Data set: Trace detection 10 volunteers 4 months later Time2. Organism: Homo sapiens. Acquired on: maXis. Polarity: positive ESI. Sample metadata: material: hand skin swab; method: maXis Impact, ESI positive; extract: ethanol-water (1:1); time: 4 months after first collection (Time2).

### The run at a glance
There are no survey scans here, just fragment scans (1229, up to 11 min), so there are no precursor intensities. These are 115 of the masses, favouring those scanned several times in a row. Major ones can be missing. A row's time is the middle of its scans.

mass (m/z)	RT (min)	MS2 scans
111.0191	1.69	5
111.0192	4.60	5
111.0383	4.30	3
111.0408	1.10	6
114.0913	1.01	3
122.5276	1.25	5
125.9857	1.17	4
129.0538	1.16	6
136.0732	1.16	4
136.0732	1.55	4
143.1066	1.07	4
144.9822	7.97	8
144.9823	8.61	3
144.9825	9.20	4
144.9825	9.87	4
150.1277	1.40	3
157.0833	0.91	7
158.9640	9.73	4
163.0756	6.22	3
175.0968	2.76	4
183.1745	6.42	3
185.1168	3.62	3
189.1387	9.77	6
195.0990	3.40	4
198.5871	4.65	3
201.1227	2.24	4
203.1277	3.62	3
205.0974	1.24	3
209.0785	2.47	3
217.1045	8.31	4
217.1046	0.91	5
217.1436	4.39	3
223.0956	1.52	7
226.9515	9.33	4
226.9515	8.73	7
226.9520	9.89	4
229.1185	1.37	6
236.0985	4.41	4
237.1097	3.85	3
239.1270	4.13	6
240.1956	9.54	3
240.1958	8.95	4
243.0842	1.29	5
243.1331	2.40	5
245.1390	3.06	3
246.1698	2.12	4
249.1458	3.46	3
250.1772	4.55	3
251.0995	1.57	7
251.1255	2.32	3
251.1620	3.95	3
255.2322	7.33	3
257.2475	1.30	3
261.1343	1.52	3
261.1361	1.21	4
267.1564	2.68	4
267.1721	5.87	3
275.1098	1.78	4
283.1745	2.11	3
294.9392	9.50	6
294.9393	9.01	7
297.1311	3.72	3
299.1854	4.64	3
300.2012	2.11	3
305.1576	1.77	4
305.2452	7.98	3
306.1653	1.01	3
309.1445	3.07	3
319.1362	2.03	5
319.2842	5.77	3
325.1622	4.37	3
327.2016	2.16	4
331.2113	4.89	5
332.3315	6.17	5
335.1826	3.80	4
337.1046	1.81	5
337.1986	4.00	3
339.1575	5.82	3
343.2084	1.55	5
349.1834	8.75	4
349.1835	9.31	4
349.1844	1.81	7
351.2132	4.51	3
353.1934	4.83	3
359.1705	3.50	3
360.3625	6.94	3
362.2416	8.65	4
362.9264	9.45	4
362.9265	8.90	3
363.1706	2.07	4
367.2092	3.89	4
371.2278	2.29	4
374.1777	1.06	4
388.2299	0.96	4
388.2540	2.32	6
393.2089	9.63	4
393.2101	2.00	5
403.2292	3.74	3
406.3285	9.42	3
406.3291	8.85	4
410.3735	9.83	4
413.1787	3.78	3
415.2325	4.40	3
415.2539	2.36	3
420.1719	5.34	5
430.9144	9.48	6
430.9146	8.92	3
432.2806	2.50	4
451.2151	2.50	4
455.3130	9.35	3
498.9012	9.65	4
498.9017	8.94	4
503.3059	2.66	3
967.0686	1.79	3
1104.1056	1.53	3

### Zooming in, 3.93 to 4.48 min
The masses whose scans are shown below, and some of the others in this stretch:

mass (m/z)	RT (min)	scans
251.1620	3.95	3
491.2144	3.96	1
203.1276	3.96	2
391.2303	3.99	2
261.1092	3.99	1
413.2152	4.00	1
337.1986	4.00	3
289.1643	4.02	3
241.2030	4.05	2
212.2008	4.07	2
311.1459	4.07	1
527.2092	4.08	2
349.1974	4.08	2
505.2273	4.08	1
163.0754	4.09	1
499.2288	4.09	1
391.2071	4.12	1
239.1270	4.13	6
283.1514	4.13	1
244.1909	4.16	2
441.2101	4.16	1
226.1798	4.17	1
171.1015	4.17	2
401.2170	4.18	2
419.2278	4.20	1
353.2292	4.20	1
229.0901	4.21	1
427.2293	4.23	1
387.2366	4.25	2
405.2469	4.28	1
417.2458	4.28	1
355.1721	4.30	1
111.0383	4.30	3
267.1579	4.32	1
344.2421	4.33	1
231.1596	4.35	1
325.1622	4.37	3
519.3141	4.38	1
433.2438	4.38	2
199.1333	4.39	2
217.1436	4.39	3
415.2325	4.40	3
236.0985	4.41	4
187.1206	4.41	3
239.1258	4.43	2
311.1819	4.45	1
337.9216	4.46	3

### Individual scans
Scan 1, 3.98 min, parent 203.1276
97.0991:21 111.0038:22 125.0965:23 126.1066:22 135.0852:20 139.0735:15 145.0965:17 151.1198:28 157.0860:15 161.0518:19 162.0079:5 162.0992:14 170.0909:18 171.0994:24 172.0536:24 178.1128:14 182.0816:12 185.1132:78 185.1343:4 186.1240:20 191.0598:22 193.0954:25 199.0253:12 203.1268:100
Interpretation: Ion formula probably C10H19O4+.

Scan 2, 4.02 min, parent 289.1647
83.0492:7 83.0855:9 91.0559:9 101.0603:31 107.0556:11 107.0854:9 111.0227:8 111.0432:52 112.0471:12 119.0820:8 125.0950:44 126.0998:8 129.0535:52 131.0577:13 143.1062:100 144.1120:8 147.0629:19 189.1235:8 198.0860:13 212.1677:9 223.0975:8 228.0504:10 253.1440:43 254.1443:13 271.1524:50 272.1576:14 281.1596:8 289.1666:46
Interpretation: Ion formula probably C14H25O6+.
Peaks:
289.1666 C14H25O6+ precursor
271.1524 C14H23O5+
253.1440 C14H21O4+
223.0975 C12H15O4+
143.1062 C8H15O2+
129.0535 C6H9O3+
125.0950 C8H13O+
111.0432 C6H7O2+
107.0854 C8H11+
101.0603 C5H9O2+
91.0559 C7H7+
83.0855 C6H11+
83.0492 C5H7O+

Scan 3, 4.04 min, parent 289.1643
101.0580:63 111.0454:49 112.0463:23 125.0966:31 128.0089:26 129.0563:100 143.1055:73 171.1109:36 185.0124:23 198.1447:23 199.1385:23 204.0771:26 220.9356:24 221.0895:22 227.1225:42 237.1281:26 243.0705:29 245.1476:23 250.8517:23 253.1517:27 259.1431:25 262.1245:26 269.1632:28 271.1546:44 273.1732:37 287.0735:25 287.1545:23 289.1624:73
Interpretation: Composition C14H25O6+; not identified further. A better scan would help confirm this. Some main peaks are unassigned, so the spectrum may be mixed.

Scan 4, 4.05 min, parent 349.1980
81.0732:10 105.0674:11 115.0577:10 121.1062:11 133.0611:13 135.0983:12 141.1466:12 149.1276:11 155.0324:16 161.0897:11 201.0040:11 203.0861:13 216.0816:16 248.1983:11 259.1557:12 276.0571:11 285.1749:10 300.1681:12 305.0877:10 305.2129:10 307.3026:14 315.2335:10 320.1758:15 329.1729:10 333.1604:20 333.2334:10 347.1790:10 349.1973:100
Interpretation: Ion formula probably C18H30NaO5+. Another ion of the same compound would help confirm this.

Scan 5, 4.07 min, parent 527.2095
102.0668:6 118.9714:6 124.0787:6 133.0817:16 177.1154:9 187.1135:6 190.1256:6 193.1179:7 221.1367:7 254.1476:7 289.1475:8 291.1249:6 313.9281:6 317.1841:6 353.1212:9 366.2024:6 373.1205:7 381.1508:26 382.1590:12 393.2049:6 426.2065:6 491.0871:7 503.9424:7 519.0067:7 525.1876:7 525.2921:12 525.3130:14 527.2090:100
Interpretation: Composition C23H36NaO12+; not identified further. Another ion of the same compound would help confirm this.

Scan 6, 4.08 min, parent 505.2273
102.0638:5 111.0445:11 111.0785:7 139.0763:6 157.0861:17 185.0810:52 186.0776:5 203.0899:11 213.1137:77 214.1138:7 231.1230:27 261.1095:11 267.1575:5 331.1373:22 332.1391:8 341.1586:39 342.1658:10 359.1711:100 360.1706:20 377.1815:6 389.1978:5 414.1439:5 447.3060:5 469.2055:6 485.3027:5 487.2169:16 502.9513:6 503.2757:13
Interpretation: Ion formula probably C23H37O12+.
Peaks:
487.2169 C23H35O11+
469.2055 C23H33O10+
377.1815 C17H29O9+
359.1711 C17H27O8+
341.1586 C17H25O7+
331.1373 C15H23O8+
267.1575 C15H23O4+
261.1095 C15H17O4+
231.1230 C11H19O5+
213.1137 C11H17O4+
203.0899 C9H15O5+
185.0810 C9H13O4+
157.0861 C8H13O3+
139.0763 C8H11O2+
111.0785 C7H11O+
111.0445 C6H7O2+

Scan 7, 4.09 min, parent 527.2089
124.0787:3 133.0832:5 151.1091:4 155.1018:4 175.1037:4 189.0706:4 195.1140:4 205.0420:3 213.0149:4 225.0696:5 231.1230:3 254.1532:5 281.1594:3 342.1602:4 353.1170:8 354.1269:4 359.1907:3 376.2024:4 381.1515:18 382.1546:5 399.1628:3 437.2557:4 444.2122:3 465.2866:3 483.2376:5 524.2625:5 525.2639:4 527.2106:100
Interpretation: Ion formula probably C23H36NaO12+.
Peaks:
527.2106 C23H36NaO12+ precursor
381.1515 C17H26NaO8+
359.1907 C14H31O10+
353.1170 C15H22NaO8+
281.1594 C12H25O7+
231.1230 C11H19O5+
189.0706 C15H9+
151.1091 C8H16NaO+

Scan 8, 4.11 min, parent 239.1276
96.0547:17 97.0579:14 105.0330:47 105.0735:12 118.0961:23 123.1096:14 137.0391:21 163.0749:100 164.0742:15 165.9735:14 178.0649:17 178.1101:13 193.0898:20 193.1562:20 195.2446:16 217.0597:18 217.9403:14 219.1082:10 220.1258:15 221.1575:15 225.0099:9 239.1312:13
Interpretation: Composition C13H19O4+; not identified further. A better scan would help confirm this. Some main peaks are unassigned, so the spectrum may be mixed.

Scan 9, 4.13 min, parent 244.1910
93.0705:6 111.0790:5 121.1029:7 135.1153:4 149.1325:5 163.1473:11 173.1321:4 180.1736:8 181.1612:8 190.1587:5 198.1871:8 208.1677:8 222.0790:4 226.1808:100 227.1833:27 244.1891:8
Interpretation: C13H26NO3+; most likely C13H25NO3 as [M+H]+. No structure assigned.
Peaks:
244.1891 C13H26NO3+ precursor
226.1808 C13H24NO2+
208.1677 C13H22NO+
198.1871 C12H24NO+
190.1587 C13H20N+
180.1736 C12H22N+
173.1321 C13H17+
163.1473 C12H19+
149.1325 C11H17+
135.1153 C10H15+
121.1029 C9H13+
111.0790 C7H11O+
93.0705 C7H9+

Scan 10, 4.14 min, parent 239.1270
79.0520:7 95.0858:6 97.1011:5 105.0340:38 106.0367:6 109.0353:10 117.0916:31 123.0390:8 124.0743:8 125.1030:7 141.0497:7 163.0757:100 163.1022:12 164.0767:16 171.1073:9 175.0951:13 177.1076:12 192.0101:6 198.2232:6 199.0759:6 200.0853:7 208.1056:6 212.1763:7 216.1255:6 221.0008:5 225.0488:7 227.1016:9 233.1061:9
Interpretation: C13H19O4+; most likely C13H18O4 as [M+H]+. No structure assigned. Likely class: Benzene and substituted derivatives.
Peaks:
175.0951 C8H15O4+
163.0757 C10H11O2+
117.0916 C6H13O2+
105.0340 C7H5O+
97.1011 C7H13+
95.0858 C7H11+
Chance of each structure for C13H18O4 [M+H]+:
1-(2-hydroxypropoxy)propan-2-yl benzoate, CC(O)COCC(C)OC(=O)c1ccccc1: 0.38
1-(1-hydroxypropan-2-yloxy)propan-2-yl benzoate, CC(CO)OCC(C)OC(=O)c1ccccc1: 0.15
2-(2-hydroxypropoxy)propyl benzoate, CC(O)COC(C)COC(=O)c1ccccc1: 0.03
something else: 0.44

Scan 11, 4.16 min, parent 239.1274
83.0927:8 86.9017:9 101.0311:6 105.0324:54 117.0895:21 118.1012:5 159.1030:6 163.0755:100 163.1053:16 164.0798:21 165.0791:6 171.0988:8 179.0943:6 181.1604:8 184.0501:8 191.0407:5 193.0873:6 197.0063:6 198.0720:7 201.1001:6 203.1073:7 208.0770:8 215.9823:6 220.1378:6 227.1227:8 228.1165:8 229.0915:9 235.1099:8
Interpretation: C13H19O4+; most likely C13H18O4 as [M+H]+. No structure assigned.
Peaks:
203.1073 C13H15O2+
193.0873 C11H13O3+
163.0755 C10H11O2+
159.1030 C8H15O3+
117.0895 C6H13O2+
105.0324 C7H5O+
Chance of each structure for C13H18O4 [M+H]+:
1-(2-hydroxypropoxy)propan-2-yl benzoate, CC(O)COCC(C)OC(=O)c1ccccc1: 0.38
1-(1-hydroxypropan-2-yloxy)propan-2-yl benzoate, CC(CO)OCC(C)OC(=O)c1ccccc1: 0.11
something else: 0.51

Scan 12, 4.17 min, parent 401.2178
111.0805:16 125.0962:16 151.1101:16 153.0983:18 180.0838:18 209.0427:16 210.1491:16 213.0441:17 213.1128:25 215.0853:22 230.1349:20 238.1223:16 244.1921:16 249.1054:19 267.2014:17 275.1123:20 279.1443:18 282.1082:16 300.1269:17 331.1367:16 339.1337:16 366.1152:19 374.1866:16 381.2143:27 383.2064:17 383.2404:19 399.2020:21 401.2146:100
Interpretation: Ion formula probably C20H33O8+. Another ion of the same compound would help confirm this.

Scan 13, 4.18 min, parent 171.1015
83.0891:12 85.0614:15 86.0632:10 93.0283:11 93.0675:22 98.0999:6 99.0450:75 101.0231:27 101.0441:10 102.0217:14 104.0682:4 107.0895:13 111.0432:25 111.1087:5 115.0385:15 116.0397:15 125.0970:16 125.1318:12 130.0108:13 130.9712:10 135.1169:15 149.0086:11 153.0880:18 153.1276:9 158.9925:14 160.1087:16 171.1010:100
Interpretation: C9H15O3+; most likely C9H14O3 as [M+H]+. No structure assigned.

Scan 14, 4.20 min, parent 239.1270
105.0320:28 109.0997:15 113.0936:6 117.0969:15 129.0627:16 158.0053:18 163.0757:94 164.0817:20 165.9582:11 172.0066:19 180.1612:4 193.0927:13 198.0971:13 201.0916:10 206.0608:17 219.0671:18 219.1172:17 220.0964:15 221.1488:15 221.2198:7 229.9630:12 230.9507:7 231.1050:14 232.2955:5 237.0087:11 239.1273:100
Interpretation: Composition C13H19O4+; not identified further. A better scan would help confirm this.

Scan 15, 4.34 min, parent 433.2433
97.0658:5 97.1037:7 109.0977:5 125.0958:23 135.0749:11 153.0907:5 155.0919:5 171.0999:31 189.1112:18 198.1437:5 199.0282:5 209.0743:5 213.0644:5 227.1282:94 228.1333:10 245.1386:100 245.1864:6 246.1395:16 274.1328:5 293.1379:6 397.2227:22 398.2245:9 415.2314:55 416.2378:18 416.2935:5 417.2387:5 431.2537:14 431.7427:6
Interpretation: Ion formula probably C21H37O9+.
Peaks:
415.2314 C21H35O8+
397.2227 C21H33O7+
245.1386 C12H21O5+
227.1282 C12H19O4+
189.1112 C9H17O4+
171.0999 C9H15O3+
153.0907 C9H13O2+
125.0958 C8H13O+
97.0658 C6H9O+

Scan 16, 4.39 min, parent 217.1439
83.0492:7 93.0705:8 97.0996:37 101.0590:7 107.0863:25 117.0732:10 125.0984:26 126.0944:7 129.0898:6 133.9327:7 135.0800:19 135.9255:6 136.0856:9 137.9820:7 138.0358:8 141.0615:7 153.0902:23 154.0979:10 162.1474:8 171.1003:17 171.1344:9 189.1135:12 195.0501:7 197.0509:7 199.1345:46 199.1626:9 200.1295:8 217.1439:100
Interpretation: C11H21O4+; most likely C11H20O4 as [M+H]+. No structure assigned.
Peaks:
217.1439 C11H21O4+ precursor
199.1345 C11H19O3+
189.1135 C9H17O4+
171.1003 C9H15O3+
153.0902 C9H13O2+
135.0800 C9H11O+
129.0898 C7H13O2+
107.0863 C8H11+
101.0590 C5H9O2+
97.0996 C7H13+
93.0705 C7H9+
83.0492 C5H7O+
Chance of each structure for C11H20O4 [M+H]+:
azelaic acid monoethyl ester, CCOC(=O)CCCCCCCC(=O)O: 0.48
something else: 0.52

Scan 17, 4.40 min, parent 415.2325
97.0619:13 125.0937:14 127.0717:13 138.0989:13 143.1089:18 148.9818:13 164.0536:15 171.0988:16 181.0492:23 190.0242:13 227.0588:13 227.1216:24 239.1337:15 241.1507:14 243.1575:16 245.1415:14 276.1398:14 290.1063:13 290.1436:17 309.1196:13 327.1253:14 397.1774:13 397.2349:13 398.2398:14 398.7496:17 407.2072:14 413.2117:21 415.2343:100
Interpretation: Ion formula probably C21H35O8+. Another ion of the same compound would help confirm this. Some main peaks are unassigned, so the spectrum may be mixed.

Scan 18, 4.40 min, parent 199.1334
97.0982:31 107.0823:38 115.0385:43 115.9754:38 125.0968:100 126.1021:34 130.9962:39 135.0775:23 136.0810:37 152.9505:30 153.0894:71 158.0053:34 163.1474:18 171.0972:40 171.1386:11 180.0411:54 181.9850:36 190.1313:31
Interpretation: Ion formula probably C11H19O3+.

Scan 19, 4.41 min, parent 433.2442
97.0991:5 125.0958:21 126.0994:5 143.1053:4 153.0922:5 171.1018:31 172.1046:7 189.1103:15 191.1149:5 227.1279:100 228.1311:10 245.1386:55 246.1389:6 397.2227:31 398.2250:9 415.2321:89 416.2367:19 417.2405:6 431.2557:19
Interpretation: Ion formula probably C21H37O9+.
Peaks:
415.2321 C21H35O8+
397.2227 C21H33O7+
245.1386 C12H21O5+
227.1279 C12H19O4+
189.1103 C9H17O4+
171.1018 C9H15O3+
153.0922 C9H13O2+
143.1053 C8H15O2+
125.0958 C8H13O+

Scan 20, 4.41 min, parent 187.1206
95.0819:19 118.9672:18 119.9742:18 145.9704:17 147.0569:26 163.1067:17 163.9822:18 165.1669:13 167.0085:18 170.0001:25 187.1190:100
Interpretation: Composition C10H16N2Na+; not identified further. Another ion of the same compound would help confirm this. Some main peaks are unassigned, so the spectrum may be mixed.

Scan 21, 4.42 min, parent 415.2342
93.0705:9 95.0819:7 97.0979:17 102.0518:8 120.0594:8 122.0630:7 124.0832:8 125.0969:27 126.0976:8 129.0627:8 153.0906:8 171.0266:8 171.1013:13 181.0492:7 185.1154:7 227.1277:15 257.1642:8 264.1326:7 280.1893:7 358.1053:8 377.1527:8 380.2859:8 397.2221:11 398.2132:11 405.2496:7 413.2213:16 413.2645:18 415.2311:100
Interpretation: Ion formula probably C21H35O8+. Another ion of the same compound would help confirm this.

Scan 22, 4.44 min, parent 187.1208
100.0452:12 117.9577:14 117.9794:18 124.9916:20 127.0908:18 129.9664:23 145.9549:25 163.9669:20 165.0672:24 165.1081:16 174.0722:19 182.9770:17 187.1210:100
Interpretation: Ion formula probably C10H16N2Na+. Another ion of the same compound would help confirm this. Some main peaks are unassigned, so the spectrum may be mixed.

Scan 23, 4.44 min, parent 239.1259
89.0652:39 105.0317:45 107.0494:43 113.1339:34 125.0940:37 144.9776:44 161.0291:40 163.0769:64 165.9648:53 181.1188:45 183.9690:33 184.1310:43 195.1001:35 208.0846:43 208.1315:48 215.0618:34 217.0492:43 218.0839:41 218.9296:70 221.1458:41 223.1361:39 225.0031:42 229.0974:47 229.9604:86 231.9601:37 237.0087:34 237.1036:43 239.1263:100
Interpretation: Elutes with scan 16, and the two masses fit one molecule, C11H20O4, as [M+H]+ there and [M+Na]+ here. The ion is then C11H20NaO4+.

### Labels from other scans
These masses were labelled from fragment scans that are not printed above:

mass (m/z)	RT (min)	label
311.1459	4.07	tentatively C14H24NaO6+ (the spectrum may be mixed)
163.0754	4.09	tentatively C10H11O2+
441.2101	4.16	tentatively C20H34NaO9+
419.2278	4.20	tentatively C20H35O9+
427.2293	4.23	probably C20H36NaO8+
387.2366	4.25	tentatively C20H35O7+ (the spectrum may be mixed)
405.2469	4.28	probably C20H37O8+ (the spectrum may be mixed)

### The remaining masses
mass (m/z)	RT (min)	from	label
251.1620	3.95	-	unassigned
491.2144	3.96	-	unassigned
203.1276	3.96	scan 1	tentatively C10H19O4+
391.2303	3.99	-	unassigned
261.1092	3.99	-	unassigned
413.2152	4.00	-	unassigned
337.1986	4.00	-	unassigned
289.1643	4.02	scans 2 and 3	tentatively C14H25O6+
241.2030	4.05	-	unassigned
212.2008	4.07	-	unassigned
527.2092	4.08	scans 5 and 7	probably C23H36NaO12+
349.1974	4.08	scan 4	tentatively C18H30NaO5+
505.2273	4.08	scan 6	tentatively C23H37O12+
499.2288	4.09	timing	probably [2M+Na]+ of the molecule that gives 239.1270 (C13H18O4)
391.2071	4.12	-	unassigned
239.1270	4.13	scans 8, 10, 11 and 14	probably C13H18O4 [M+H]+
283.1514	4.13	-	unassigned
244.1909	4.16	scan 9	probably C13H25NO3 [M+H]+
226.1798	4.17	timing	probably [M+H-H2O]+ of the molecule that gives 244.1909 (C13H25NO3)
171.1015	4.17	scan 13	probably C9H14O3 [M+H]+
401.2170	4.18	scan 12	tentatively C20H33O8+
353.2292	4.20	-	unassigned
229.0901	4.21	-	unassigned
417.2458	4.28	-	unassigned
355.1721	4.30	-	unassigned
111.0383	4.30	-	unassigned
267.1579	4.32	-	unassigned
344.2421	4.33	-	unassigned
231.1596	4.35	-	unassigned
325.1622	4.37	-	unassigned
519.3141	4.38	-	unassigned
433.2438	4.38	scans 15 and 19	tentatively C21H37O9+
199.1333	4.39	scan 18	tentatively C11H19O3+
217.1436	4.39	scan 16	probably C11H20O4 [M+H]+
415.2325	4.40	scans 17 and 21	tentatively C21H35O8+ (the spectrum may be mixed)
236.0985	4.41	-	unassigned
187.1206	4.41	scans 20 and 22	probably C10H16N2Na+ (the spectrum may be mixed)
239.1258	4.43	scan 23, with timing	probably [M+Na]+ of the molecule that gives 217.1436 (C11H20O4)
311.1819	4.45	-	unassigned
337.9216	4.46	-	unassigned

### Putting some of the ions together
- At 4.13 min, 2 masses probably come from one molecule, C13H18O4: 239.1270 [M+H]+ and 499.2288 [2M+Na]+.
- At 4.16 min, 2 masses probably come from one molecule, C13H25NO3: 244.1909 [M+H]+ and 226.1798 [M+H-H2O]+.
- At 4.39 min, 2 masses probably come from one molecule, C11H20O4: 217.1436 [M+H]+ and 239.1258 [M+Na]+.